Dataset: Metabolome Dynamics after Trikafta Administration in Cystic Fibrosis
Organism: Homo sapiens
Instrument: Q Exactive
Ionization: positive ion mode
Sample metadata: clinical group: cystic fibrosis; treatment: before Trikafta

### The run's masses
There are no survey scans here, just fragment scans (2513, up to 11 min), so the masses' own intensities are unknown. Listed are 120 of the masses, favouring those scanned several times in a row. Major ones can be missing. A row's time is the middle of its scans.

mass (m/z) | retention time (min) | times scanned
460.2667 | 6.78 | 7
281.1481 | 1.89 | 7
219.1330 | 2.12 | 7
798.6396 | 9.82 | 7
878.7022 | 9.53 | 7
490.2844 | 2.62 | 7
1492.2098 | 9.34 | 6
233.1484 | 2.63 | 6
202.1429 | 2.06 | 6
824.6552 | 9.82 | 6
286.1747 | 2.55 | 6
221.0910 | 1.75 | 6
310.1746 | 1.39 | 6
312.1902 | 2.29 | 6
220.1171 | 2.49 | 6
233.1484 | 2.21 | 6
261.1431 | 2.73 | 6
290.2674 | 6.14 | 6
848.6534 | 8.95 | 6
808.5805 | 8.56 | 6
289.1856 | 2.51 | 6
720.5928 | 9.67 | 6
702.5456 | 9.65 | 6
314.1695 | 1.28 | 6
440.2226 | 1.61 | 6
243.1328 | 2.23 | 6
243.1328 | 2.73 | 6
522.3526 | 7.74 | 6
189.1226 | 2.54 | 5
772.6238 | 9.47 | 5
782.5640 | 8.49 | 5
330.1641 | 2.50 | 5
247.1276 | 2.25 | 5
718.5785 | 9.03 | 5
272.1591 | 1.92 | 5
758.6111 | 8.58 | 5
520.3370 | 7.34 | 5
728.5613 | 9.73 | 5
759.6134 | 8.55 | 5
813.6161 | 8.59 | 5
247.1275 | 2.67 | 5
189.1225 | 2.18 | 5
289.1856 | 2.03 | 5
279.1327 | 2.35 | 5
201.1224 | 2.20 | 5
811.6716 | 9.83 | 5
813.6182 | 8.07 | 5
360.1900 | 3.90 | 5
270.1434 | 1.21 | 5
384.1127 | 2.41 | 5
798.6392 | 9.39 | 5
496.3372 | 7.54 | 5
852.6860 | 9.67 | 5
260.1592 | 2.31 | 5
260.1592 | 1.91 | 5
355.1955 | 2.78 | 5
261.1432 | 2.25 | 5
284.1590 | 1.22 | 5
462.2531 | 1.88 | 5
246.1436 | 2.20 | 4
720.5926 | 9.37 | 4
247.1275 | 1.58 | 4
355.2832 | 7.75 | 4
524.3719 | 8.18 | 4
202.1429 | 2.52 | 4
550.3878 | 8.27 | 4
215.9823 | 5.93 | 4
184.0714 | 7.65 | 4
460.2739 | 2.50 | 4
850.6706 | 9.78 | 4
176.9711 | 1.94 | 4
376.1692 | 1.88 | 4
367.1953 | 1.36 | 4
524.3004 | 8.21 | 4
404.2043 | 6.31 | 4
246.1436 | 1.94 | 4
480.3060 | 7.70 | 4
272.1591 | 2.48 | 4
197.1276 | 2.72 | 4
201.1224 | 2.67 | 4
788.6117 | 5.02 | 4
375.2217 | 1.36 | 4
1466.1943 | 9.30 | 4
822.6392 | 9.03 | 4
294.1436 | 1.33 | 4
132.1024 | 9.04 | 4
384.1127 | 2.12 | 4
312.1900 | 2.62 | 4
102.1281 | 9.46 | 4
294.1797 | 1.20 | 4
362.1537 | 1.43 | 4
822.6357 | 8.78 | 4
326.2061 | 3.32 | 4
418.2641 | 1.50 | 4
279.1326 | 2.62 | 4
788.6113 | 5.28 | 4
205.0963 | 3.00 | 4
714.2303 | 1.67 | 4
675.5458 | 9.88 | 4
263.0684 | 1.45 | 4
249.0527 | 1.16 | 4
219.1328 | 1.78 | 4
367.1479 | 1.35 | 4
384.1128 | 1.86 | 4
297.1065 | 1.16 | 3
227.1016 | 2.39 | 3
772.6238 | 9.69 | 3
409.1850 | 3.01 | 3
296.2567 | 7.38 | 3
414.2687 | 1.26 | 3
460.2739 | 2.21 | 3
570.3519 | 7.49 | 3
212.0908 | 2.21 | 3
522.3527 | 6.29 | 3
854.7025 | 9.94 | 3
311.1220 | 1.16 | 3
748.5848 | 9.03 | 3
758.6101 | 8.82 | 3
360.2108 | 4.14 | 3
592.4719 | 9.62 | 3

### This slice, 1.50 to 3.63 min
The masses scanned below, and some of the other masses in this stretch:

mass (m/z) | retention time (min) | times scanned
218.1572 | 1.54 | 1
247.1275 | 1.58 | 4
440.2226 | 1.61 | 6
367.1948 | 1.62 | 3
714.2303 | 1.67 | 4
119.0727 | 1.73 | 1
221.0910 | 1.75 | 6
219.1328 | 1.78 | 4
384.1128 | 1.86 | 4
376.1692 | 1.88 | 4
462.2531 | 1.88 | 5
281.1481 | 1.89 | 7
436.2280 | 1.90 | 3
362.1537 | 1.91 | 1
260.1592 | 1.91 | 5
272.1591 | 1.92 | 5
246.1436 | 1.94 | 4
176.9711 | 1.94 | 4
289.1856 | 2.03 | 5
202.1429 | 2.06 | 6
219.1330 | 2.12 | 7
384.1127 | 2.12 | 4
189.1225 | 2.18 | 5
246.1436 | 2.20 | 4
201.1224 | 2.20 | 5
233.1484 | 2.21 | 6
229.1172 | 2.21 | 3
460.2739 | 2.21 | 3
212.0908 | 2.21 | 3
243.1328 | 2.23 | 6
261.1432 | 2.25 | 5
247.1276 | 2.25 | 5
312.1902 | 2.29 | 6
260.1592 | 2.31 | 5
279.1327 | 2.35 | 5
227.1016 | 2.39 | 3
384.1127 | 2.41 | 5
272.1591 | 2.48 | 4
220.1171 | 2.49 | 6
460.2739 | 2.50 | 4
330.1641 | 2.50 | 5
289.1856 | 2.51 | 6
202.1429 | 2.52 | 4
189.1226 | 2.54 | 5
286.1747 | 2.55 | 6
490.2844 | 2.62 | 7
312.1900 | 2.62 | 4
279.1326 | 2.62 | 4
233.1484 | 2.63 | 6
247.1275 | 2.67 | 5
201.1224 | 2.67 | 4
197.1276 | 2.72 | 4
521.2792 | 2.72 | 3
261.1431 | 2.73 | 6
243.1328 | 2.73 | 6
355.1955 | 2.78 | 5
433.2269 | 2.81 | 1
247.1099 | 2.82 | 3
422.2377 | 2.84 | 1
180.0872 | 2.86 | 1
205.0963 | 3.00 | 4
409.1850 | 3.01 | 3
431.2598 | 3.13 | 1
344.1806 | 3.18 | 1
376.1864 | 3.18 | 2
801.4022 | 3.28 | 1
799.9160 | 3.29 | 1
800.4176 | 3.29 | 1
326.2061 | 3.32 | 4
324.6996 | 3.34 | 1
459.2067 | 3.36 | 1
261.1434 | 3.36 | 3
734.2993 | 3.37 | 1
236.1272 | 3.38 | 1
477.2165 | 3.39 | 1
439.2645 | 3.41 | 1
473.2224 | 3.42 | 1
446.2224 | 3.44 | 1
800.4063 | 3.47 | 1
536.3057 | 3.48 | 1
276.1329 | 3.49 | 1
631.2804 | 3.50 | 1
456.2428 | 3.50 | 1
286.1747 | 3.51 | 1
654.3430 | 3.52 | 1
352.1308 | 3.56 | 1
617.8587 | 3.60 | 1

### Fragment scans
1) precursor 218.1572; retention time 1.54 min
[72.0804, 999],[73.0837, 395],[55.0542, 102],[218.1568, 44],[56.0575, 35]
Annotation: By mass alone: 72.0804 C4H10N+, 55.0542 C4H7+.

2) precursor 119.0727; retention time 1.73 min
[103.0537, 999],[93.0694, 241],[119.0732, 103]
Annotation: By mass alone: 103.0537 C8H7+.

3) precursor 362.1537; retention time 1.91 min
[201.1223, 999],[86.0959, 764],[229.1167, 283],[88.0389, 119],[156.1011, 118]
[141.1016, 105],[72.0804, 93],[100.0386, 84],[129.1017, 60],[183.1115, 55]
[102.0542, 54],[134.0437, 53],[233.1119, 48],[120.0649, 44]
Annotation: C14H24N3O8+; most likely C14H23N3O8 as [M+H]+. No structure assigned. (p = 0.96).
Candidates for C14H23N3O8 [M+H]+, with the chance of each:
  Asp-Ile-Asp, CCC(C)C(NC(=O)C(N)CC(=O)O)C(=O)NC(CC(=O)O)C(=O)O 10%
  Asp-Leu-Asp, CC(C)CC(NC(=O)C(N)CC(=O)O)C(=O)NC(CC(=O)O)C(=O)O 8%
  CC(C)CC(NC(=O)CC(N)C(=O)O)C(=O)NC(CC(=O)O)C(=O)O (in silico) 4%
  something else 78%
Peak assignments:
  72.0804 = C4H10N+
  86.0959 = C5H12N+
  88.0389 = C3H6NO2+
  100.0386 = C4H6NO2+
  102.0542 = C4H8NO2+
  120.0649 = C4H10NO3+
  129.1017 = C6H13N2O+
  134.0437 = C4H8NO4+
  141.1016 = C7H13N2O+
  156.1011 = C8H14NO2+
  183.1115 = C9H15N2O2+
  201.1223 = C9H17N2O3+
  229.1167 = C10H17N2O4+
  233.1119 = C9H17N2O5+

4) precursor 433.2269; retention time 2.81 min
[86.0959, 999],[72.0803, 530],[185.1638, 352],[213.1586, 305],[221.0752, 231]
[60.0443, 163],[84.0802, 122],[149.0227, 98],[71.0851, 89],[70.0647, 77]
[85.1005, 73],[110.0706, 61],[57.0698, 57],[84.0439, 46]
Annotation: Ion formula probably C18H33N4O8+. (p = 0.78).
Peak assignments:
  57.0698 = C4H9+
  60.0443 = C2H6NO+
  70.0647 = C4H8N+
  71.0851 = C5H11+
  72.0803 = C4H10N+
  84.0439 = C4H6NO+
  84.0802 = C5H10N+
  85.1005 = C6H13+
  86.0959 = C5H12N+
  110.0706 = C5H8N3+
  149.0227 = C8H5O3+
  185.1638 = C10H21N2O+
  213.1586 = C11H21N2O2+
  221.0752 = C7H13N2O6+

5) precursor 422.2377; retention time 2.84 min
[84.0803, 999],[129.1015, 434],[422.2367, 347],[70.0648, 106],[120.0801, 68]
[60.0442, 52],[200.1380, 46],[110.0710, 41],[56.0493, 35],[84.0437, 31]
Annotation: C20H32N5O5+; most likely C20H31N5O5 as [M+H]+. No structure assigned. (p = 0.78).
Peak assignments:
  60.0442 = C2H6NO+
  70.0648 = C4H8N+
  84.0803 = C5H10N+
  110.0710 = C5H8N3+
  120.0801 = C8H10N+
  129.1015 = C6H13N2O+
  200.1380 = C9H18N3O2+
  422.2367 = C20H32N5O5+ precursor

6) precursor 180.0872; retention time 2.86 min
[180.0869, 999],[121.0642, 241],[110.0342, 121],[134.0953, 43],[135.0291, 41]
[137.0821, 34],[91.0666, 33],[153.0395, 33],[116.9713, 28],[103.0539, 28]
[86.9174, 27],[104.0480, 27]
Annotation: Ion formula probably C7H10N5O+. This spectrum alone may not be enough to confirm it.

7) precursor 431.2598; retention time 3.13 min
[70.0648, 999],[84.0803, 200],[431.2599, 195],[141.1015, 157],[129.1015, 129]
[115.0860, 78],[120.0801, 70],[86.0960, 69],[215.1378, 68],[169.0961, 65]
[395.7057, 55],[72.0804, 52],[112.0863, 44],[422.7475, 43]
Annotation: Ion formula probably C18H35N6O6+. This ion alone may not settle the call. (p = 0.70).
Peak assignments:
  70.0648 = C4H8N+
  72.0804 = C4H10N+
  84.0803 = C5H10N+
  86.0960 = C5H12N+
  112.0863 = C5H10N3+
  115.0860 = C5H11N2O+
  120.0801 = C8H10N+
  129.1015 = C6H13N2O+
  141.1015 = C7H13N2O+
  169.0961 = C8H13N2O2+
  215.1378 = C10H19N2O3+
  431.2599 = C18H35N6O6+ precursor

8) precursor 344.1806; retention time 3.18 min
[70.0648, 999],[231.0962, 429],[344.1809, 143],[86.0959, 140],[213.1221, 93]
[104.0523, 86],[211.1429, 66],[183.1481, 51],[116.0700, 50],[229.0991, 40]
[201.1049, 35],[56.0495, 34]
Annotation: C15H26N3O6+; most likely C15H25N3O6 as [M+H]+. No structure assigned. (p = 0.99).
Candidates for C15H25N3O6 [M+H]+, with the chance of each:
  Leu-Pro-Asp, CC(C)CC(N)C(=O)N1CCCC1C(=O)NC(CC(=O)O)C(=O)O 28%
  Ile-Pro-Asp, CCC(C)C(N)C(=O)N1CCCC1C(=O)NC(CC(=O)O)C(=O)O 9%
  something else 63%
Peak assignments:
  70.0648 = C4H8N+
  86.0959 = C5H12N+
  116.0700 = C5H10NO2+
  183.1481 = C10H19N2O+
  211.1429 = C11H19N2O2+
  213.1221 = C10H17N2O3+
  231.0962 = C9H15N2O5+
  344.1809 = C15H26N3O6+ precursor

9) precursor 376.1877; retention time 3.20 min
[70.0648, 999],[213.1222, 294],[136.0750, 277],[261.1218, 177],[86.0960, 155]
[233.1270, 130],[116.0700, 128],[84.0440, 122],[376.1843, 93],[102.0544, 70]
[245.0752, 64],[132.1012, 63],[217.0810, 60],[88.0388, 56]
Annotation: [M+H]+ of C19H25N3O5; probably Tyr-Pro-Pro, NC(Cc1ccc(O)cc1)C(=O)N1CCCC1C(=O)N1CCCC1C(=O)O or a near isomer. (p = 0.72). Likely class: Polypeptides.
Peak assignments:
  70.0648 = C4H8N+
  84.0440 = C4H6NO+
  86.0960 = C5H12N+
  88.0388 = C3H6NO2+
  102.0544 = C4H8NO2+
  116.0700 = C5H10NO2+
  132.1012 = C6H14NO2+
  136.0750 = C8H10NO+
  213.1222 = C10H17N2O3+
  217.0810 = C8H13N2O5+
  233.1270 = C13H17N2O2+
  261.1218 = C14H17N2O3+
  376.1843 = C19H26N3O5+ precursor

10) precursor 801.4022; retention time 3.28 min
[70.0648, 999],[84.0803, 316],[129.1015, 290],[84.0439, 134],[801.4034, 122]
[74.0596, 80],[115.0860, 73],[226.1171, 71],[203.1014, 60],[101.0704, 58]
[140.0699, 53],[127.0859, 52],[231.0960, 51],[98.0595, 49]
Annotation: By mass alone: 140.0699 C7H10NO2+, 127.0859 C6H11N2O+, 115.0860 C5H11N2O+, 101.0704 C4H9N2O+, 84.0803 C5H10N+, 84.0439 C4H6NO+, 74.0596 C3H8NO+, 70.0648 C4H8N+. Possible markers: 84.0803 (lysine or pipecolate immonium), 70.0648 (proline immonium).

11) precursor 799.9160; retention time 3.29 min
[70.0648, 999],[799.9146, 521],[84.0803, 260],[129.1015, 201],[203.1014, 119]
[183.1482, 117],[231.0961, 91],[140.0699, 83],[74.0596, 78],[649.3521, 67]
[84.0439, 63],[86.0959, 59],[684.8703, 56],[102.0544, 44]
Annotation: By mass alone: 140.0699 C7H10NO2+, 86.0959 C5H12N+, 84.0803 C5H10N+, 84.0439 C4H6NO+, 74.0596 C3H8NO+, 70.0648 C4H8N+. Possible markers: 84.0803 (lysine or pipecolate immonium), 70.0648 (proline immonium).

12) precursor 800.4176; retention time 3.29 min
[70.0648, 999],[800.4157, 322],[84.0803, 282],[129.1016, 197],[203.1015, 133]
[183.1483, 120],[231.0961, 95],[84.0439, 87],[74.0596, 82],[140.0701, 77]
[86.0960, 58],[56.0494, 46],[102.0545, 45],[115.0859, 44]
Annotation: By mass alone: 140.0701 C7H10NO2+, 129.1016 C6H13N2O+, 86.0960 C5H12N+, 84.0803 C5H10N+, 84.0439 C4H6NO+, 74.0596 C3H8NO+, 70.0648 C4H8N+. Possible markers: 84.0803 (lysine or pipecolate immonium), 70.0648 (proline immonium).

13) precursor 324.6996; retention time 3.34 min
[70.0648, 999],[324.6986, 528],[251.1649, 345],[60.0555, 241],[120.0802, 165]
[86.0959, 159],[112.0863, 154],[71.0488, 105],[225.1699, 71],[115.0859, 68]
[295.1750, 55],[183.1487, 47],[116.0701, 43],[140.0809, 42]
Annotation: By mass alone: 120.0802 C8H10N+, 115.0859 C5H11N2O+, 112.0863 C5H10N3+, 86.0959 C5H12N+, 71.0488 C4H7O+, 70.0648 C4H8N+. Possible markers: 120.0802 (phenylalanine immonium), 86.0959 (leucine or isoleucine immonium), 70.0648 (proline immonium).

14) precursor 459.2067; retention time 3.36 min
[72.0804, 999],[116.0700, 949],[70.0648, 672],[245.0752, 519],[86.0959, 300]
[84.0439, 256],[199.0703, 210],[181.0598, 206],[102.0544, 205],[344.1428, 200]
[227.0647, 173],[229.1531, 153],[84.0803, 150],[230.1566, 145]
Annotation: C19H31N4O9+; most likely C19H30N4O9 as [M+H]+. No structure assigned. (p = 1.00).
Candidates for C19H30N4O9 [M+H]+, with the chance of each:
  CC(C)C(NC(=O)C(CC(=O)O)NC(=O)C(N)CCC(=O)O)C(=O)N1CCCC1C(=O)O (in silico) 18%
  something else 82%
Peak assignments:
  70.0648 = C4H8N+
  72.0804 = C4H10N+
  84.0439 = C4H6NO+
  84.0803 = C5H10N+
  86.0959 = C5H12N+
  102.0544 = C4H8NO2+
  116.0700 = C5H10NO2+
  181.0598 = C8H9N2O3+
  199.0703 = C8H11N2O4+
  227.0647 = C9H11N2O5+
  229.1531 = C11H21N2O3+
  245.0752 = C9H13N2O6+
  344.1428 = C14H22N3O7+

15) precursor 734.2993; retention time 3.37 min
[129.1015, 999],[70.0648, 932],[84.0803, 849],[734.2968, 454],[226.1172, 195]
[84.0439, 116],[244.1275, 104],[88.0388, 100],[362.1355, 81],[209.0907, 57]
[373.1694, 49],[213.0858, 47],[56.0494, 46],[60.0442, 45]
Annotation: The ion is C29H48N7O13S+. (p = 0.95).
Peak assignments:
  56.0494 = C3H6N+
  60.0442 = C2H6NO+
  70.0648 = C4H8N+
  84.0439 = C4H6NO+
  84.0803 = C5H10N+
  88.0388 = C3H6NO2+
  129.1015 = C6H13N2O+
  209.0907 = C10H13N2O3+
  213.0858 = C9H13N2O4+
  226.1172 = C10H16N3O3+
  244.1275 = C10H18N3O4+
  734.2968 = C29H48N7O13S+ precursor

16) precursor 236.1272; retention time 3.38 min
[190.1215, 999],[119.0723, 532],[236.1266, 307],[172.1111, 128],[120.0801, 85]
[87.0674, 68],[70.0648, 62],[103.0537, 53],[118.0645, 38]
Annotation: C13H18NO3+; most likely C13H17NO3 as [M+H]+. No structure assigned. (p = 0.99).
Candidates for C13H17NO3 [M+H]+, with the chance of each:
  CC(=O)C(C)NC(Cc1ccccc1)C(=O)O (in silico) 19%
  something else 81%
Peak assignments:
  70.0648 = C4H8N+
  103.0537 = C8H7+
  119.0723 = C8H9N+•
  120.0801 = C8H10N+
  172.1111 = C12H14N+ (CH2O2 + H2O lost)
  190.1215 = C12H16NO+ (CH2O2 lost)
  236.1266 = C13H18NO3+ precursor

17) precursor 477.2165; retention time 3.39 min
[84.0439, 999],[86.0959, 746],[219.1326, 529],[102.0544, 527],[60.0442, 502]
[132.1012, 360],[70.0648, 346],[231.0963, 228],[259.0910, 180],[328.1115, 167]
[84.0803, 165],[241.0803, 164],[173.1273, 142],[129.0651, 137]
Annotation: C19H33N4O10+; most likely C19H32N4O10 as [M+H]+. No structure assigned. (p = 0.98).
Peak assignments:
  60.0442 = C2H6NO+
  70.0648 = C4H8N+
  84.0439 = C4H6NO+
  84.0803 = C5H10N+
  86.0959 = C5H12N+
  102.0544 = C4H8NO2+
  129.0651 = C5H9N2O2+
  132.1012 = C6H14NO2+
  173.1273 = C8H17N2O2+
  219.1326 = C9H19N2O4+
  231.0963 = C9H15N2O5+
  241.0803 = C10H13N2O5+
  259.0910 = C10H15N2O6+
  328.1115 = C13H18N3O7+

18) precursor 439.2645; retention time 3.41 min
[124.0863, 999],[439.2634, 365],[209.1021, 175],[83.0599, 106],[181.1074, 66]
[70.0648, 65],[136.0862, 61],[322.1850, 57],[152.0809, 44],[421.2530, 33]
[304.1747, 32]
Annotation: C20H35N6O5+; most likely C20H34N6O5 as [M+H]+. No structure assigned. (p = 0.97).
Peak assignments:
  70.0648 = C4H8N+
  83.0599 = C4H7N2+
  124.0863 = C6H10N3+
  136.0862 = C7H10N3+
  152.0809 = C7H10N3O+
  181.1074 = C8H13N4O+
  209.1021 = C9H13N4O2+
  322.1850 = C15H24N5O3+
  439.2634 = C20H35N6O5+ precursor

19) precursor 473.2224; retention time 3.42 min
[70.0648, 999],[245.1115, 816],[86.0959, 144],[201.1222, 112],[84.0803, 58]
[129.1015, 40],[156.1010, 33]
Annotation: The ion is C20H33N4O9+. (p = 0.99).
Peak assignments:
  70.0648 = C4H8N+
  84.0803 = C5H10N+
  86.0959 = C5H12N+
  201.1222 = C9H17N2O3+
  245.1115 = C10H17N2O5+

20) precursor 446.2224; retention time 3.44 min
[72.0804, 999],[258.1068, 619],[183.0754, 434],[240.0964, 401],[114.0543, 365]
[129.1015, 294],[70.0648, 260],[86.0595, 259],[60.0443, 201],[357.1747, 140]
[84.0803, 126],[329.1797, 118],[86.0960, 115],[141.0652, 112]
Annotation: C18H32N5O8+; most likely C18H31N5O8 as [M+H]+. No structure assigned. (p = 0.99).
Candidates for C18H31N5O8 [M+H]+, with the chance of each:
  CC(=O)NC(C)C(=O)NC(CO)C(=O)NCC(=O)NC(C(=O)NC(C)C(=O)O)C(C)C (in silico) 16%
  something else 84%
Peak assignments:
  60.0443 = C2H6NO+
  70.0648 = C4H8N+
  72.0804 = C4H10N+
  84.0803 = C5H10N+
  86.0595 = C4H8NO+
  86.0960 = C5H12N+
  114.0543 = C5H8NO2+
  129.1015 = C6H13N2O+
  141.0652 = C6H9N2O2+
  183.0754 = C8H11N2O3+
  240.0964 = C10H14N3O4+
  258.1068 = C10H16N3O5+
  329.1797 = C14H25N4O5+
  357.1747 = C15H25N4O6+ (C3H7NO2 lost)

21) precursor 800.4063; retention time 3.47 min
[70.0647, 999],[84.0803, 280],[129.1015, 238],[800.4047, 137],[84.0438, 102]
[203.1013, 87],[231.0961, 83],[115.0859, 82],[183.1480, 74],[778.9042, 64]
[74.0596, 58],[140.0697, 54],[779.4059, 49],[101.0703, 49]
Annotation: By mass alone: 115.0859 C5H11N2O+, 84.0803 C5H10N+, 84.0438 C4H6NO+, 74.0596 C3H8NO+, 70.0647 C4H8N+. Possible markers: 84.0803 (lysine or pipecolate immonium), 70.0647 (proline immonium).

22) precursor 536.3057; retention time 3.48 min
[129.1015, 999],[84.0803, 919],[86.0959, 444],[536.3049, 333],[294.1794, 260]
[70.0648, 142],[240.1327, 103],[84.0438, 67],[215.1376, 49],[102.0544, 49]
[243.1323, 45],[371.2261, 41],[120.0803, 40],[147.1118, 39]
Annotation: C26H42N5O7+; most likely C26H41N5O7 as [M+H]+. No structure assigned. (p = 0.98).
Candidates for C26H41N5O7 [M+H]+, with the chance of each:
  CCC(C)C(N)C(=O)NC(CCC(=O)O)C(=O)NC(CCCCN)C(=O)NC(Cc1ccccc1)C(=O)O (in silico) 20%
  something else 80%
Peak assignments:
  70.0648 = C4H8N+
  84.0438 = C4H6NO+
  84.0803 = C5H10N+
  86.0959 = C5H12N+
  102.0544 = C4H8NO2+
  120.0803 = C8H10N+
  129.1015 = C6H13N2O+
  215.1376 = C10H19N2O3+
  240.1327 = C11H18N3O3+
  243.1323 = C11H19N2O4+
  294.1794 = C15H24N3O3+
  371.2261 = C17H31N4O5+
  536.3049 = C26H42N5O7+ precursor

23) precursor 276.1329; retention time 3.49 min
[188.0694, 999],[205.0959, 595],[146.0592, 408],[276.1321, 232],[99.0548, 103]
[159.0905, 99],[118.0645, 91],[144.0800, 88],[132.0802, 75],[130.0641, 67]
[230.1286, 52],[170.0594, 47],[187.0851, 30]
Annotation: The ion is C14H18N3O3+. (p = 1.00).
Peak assignments:
  99.0548 = C4H7N2O+
  118.0645 = C8H8N+
  130.0641 = C9H8N+
  132.0802 = C9H10N+
  144.0800 = C10H10N+
  146.0592 = C9H8NO+
  159.0905 = C10H11N2+
  170.0594 = C11H8NO+
  188.0694 = C11H10NO2+ (C3H8N2O lost)
  205.0959 = C11H13N2O2+ (C3H5NO lost)
  230.1286 = C13H16N3O+ (CH2O2 lost)
  276.1321 = C14H18N3O3+ precursor

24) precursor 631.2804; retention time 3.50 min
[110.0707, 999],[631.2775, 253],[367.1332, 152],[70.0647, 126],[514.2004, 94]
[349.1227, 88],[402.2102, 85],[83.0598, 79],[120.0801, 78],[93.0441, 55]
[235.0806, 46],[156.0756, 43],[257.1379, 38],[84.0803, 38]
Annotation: C28H39N8O9+; most likely C28H38N8O9 as [M+H]+. No structure assigned. (p = 0.99).
Candidates for C28H38N8O9 [M+H]+, with the chance of each:
  CC(C)C(NC(=O)C(Cc1ccccc1)NC(=O)C(Cc1cnc[nH]1)NC(=O)C(CC(=O)O)NC(=O)C(N)CC(N)=O)C(=O)O (in silico) 21%
  something else 79%
Peak assignments:
  70.0647 = C4H8N+
  83.0598 = C4H7N2+
  93.0441 = C5H5N2+
  110.0707 = C5H8N3+
  120.0801 = C8H10N+
  156.0756 = C6H10N3O2+
  367.1332 = C14H19N6O6+
  514.2004 = C23H28N7O7+
  631.2775 = C28H39N8O9+ precursor

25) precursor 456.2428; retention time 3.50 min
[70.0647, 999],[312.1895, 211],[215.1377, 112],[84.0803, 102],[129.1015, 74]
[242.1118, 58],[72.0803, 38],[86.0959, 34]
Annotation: C20H34N5O7+; most likely C20H33N5O7 as [M+H]+. No structure assigned. (p = 1.00). Likely class: Polypeptides.
Candidates for C20H33N5O7 [M+H]+, with the chance of each:
  CC(C)C(NC(=O)C1CCCN1C(=O)C1CCCN1C(=O)CNC(=O)C(N)CO)C(=O)O (in silico) 12%
  something else 88%
Peak assignments:
  70.0647 = C4H8N+
  84.0803 = C5H10N+
  129.1015 = C6H13N2O+
  215.1377 = C10H19N2O3+
  242.1118 = C10H16N3O4+
  312.1895 = C15H26N3O4+

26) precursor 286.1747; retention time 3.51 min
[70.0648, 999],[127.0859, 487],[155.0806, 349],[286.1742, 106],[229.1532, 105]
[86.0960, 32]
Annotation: C13H24N3O4+; most likely C13H23N3O4 as [M+H]+. No structure assigned. (p = 0.98).
Candidates for C13H23N3O4 [M+H]+, with the chance of each:
  Gly-Pro-Ile, CCC(C)C(NC(=O)C1CCCN1C(=O)CN)C(=O)O 16%
  Gly-Pro-Leu, CC(C)CC(NC(=O)C1CCCN1C(=O)CN)C(=O)O 10%
  something else 74%
Peak assignments:
  70.0648 = C4H8N+
  127.0859 = C6H11N2O+
  155.0806 = C7H11N2O2+
  229.1532 = C11H21N2O3+ (C2H3NO lost)
  286.1742 = C13H24N3O4+ precursor

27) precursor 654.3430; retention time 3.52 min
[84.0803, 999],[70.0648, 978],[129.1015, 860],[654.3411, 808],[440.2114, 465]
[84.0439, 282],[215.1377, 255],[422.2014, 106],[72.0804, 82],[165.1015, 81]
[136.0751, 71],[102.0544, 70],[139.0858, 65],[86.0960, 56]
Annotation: C29H48N7O10+; most likely C29H47N7O10 as [M+H]+. No structure assigned. (p = 0.94).
Candidates for C29H47N7O10 [M+H]+, with the chance of each:
  CC(NC(=O)C(CCCCN)NC(=O)C(CCC(=O)O)NC(=O)C1CCC(=O)N1)C(=O)N1CCCC1C(=O)NC(C(=O)O)C(C)C (in silico) 19%
  something else 81%
Peak assignments:
  70.0648 = C4H8N+
  72.0804 = C4H10N+
  84.0439 = C4H6NO+
  84.0803 = C5H10N+
  86.0960 = C5H12N+
  102.0544 = C4H8NO2+
  129.1015 = C6H13N2O+
  136.0751 = C8H10NO+
  139.0858 = C7H11N2O+
  165.1015 = C9H13N2O+
  215.1377 = C10H19N2O3+
  440.2114 = C19H30N5O7+
  654.3411 = C29H48N7O10+ precursor

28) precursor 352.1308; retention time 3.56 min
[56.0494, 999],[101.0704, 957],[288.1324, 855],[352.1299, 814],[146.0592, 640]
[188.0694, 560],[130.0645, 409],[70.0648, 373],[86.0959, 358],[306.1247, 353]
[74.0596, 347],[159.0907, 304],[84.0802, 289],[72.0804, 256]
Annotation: C16H22N3O4S+; most likely C16H21N3O4S as [M+H]+. No structure assigned. (p = 0.99). Likely class: Carboxylic acids and derivatives.
Candidates for C16H21N3O4S [M+H]+, with the chance of each:
  CS(=O)CCC(N)C(=O)NC(Cc1c[nH]c2ccccc12)C(=O)O (in silico) 23%
  something else 77%
Peak assignments:
  56.0494 = C3H6N+
  70.0648 = C4H8N+
  72.0804 = C4H10N+
  74.0596 = C3H8NO+
  84.0802 = C5H10N+
  86.0959 = C5H12N+
  101.0704 = C4H9N2O+
  130.0645 = C9H8N+
  146.0592 = C9H8NO+
  159.0907 = C10H11N2+
  188.0694 = C11H10NO2+
  288.1324 = C15H18N3O3+ (CH4OS lost)
  306.1247 = C15H20N3O2S+ (CH2O2 lost)
  352.1299 = C16H22N3O4S+ precursor

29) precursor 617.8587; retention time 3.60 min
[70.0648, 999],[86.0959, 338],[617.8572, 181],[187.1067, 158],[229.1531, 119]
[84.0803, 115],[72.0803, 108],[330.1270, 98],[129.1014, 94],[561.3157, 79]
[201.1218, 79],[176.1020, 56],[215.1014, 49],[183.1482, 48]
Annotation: By mass alone: 86.0959 C5H12N+, 84.0803 C5H10N+, 72.0803 C4H10N+, 70.0648 C4H8N+. Possible markers: 86.0959 (leucine or isoleucine immonium), 70.0648 (proline immonium).

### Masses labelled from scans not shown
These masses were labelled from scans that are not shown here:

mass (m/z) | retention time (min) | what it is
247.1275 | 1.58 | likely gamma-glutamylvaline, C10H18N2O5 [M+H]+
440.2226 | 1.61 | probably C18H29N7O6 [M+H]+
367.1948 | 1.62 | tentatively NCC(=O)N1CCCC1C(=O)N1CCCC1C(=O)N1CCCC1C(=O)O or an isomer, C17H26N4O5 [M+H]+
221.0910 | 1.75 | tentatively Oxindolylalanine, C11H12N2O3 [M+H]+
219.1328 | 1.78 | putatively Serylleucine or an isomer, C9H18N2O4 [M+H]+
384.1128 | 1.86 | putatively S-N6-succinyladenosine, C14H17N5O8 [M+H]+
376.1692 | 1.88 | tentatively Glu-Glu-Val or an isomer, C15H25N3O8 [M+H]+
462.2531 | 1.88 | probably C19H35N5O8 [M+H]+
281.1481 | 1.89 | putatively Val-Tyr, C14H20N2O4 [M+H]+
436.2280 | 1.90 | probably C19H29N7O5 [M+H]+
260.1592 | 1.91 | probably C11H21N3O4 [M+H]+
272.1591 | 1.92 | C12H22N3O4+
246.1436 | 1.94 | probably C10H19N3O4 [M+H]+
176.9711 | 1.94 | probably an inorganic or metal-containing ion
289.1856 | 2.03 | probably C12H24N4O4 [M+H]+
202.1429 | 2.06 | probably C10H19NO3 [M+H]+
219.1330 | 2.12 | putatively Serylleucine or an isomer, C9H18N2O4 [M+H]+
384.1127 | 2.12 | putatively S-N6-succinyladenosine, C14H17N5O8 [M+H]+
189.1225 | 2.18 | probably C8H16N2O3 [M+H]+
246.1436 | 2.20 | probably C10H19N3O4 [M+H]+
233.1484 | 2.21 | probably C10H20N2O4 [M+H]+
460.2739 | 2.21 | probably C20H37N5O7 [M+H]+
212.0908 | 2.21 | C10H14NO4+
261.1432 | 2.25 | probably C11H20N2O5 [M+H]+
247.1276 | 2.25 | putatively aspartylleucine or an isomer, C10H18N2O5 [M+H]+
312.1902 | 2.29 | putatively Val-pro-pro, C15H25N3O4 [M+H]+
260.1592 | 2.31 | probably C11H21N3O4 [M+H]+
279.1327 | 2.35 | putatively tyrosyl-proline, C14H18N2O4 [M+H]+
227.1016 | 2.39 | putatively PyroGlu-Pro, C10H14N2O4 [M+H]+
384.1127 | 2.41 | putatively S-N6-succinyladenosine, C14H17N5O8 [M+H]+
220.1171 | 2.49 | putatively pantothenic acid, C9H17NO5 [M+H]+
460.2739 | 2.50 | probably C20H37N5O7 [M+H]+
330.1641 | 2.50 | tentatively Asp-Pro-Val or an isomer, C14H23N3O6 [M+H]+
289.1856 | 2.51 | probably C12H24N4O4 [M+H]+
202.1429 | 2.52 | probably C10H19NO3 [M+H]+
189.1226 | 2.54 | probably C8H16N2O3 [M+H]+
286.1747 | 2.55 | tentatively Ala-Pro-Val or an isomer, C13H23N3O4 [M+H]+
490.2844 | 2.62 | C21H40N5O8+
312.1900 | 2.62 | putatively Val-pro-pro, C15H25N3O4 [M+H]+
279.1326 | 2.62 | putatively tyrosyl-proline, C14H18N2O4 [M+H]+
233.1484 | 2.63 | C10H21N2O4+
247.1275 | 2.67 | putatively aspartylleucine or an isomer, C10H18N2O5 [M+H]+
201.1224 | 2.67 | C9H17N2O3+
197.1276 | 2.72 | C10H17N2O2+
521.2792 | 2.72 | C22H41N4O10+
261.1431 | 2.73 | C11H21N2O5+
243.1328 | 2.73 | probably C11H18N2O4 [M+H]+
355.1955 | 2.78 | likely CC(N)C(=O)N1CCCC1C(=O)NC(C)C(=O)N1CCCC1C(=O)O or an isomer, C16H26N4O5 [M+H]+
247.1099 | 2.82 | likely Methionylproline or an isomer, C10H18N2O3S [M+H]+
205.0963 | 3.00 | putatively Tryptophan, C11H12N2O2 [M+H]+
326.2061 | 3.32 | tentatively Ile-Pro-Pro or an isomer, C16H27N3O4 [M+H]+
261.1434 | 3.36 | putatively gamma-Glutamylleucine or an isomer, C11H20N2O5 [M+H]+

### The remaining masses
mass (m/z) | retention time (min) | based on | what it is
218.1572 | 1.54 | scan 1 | unknown
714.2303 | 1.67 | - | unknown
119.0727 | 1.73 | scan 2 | unknown
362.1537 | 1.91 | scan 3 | probably C14H23N3O8 [M+H]+
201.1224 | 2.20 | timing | probably [M+H-H2O]+ of the molecule that gives 219.1330 (putatively Serylleucine or an isomer)
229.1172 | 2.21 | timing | probably [M+H-H2O]+ of the molecule that gives 247.1276 (putatively aspartylleucine or an isomer)
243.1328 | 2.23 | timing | probably [M+H-NH3]+ of the molecule that gives 260.1592 (C11H21N3O4)
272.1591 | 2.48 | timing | probably [M+H-NH3]+ of the molecule that gives 289.1856 (C12H24N4O4)
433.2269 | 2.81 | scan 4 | tentatively C18H33N4O8+
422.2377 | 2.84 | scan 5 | probably C20H31N5O5 [M+H]+
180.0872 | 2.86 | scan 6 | tentatively C7H10N5O+
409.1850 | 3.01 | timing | probably [2M+H]+ of the molecule that gives 205.0963 (putatively Tryptophan)
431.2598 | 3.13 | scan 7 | tentatively C18H35N6O6+
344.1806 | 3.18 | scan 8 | probably C15H25N3O6 [M+H]+
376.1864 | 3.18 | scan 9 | likely Tyr-Pro-Pro or an isomer, C19H25N3O5 [M+H]+
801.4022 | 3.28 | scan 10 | unknown
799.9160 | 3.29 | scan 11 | unknown
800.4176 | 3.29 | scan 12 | unknown
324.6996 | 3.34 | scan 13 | unknown
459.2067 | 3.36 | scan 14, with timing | probably [M+H-H2O]+ of the molecule that gives 477.2165 (C19H32N4O10)
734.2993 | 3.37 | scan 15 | C29H48N7O13S+
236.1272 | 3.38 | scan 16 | probably C13H17NO3 [M+H]+
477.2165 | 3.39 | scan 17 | probably C19H32N4O10 [M+H]+
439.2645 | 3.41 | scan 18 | probably C20H34N6O5 [M+H]+
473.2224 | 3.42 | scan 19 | C20H33N4O9+
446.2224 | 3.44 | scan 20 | probably C18H31N5O8 [M+H]+
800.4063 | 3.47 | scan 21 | unknown
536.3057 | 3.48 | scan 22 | probably C26H41N5O7 [M+H]+
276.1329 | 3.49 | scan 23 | C14H18N3O3+
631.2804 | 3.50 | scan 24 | probably C28H38N8O9 [M+H]+
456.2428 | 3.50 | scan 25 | probably C20H33N5O7 [M+H]+
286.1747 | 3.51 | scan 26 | probably C13H23N3O4 [M+H]+
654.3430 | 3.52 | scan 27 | probably C29H47N7O10 [M+H]+
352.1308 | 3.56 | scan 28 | probably C16H21N3O4S [M+H]+
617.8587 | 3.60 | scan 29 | unknown

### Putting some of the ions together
- At 2.12 min, 2 masses probably come from one molecule, putatively Serylleucine or an isomer (C9H18N2O4): 219.1330 [M+H]+ and 201.1224 [M+H-H2O]+.
- At 2.25 min, 2 masses probably come from one molecule, putatively aspartylleucine or an isomer (C10H18N2O5): 247.1276 [M+H]+ and 229.1172 [M+H-H2O]+.
- At 2.31 min, 2 masses probably come from one molecule, C11H21N3O4: 260.1592 [M+H]+ and 243.1328 [M+H-NH3]+.
- At 2.51 min, 2 masses probably come from one molecule, C12H24N4O4: 289.1856 [M+H]+ and 272.1591 [M+H-NH3]+.
- At 3.00 min, 2 masses probably come from one molecule, putatively Tryptophan (C11H12N2O2): 205.0963 [M+H]+ and 409.1850 [2M+H]+.
- At 3.39 min, 2 masses probably come from one molecule, C19H32N4O10: 477.2165 [M+H]+ and 459.2067 [M+H-H2O]+.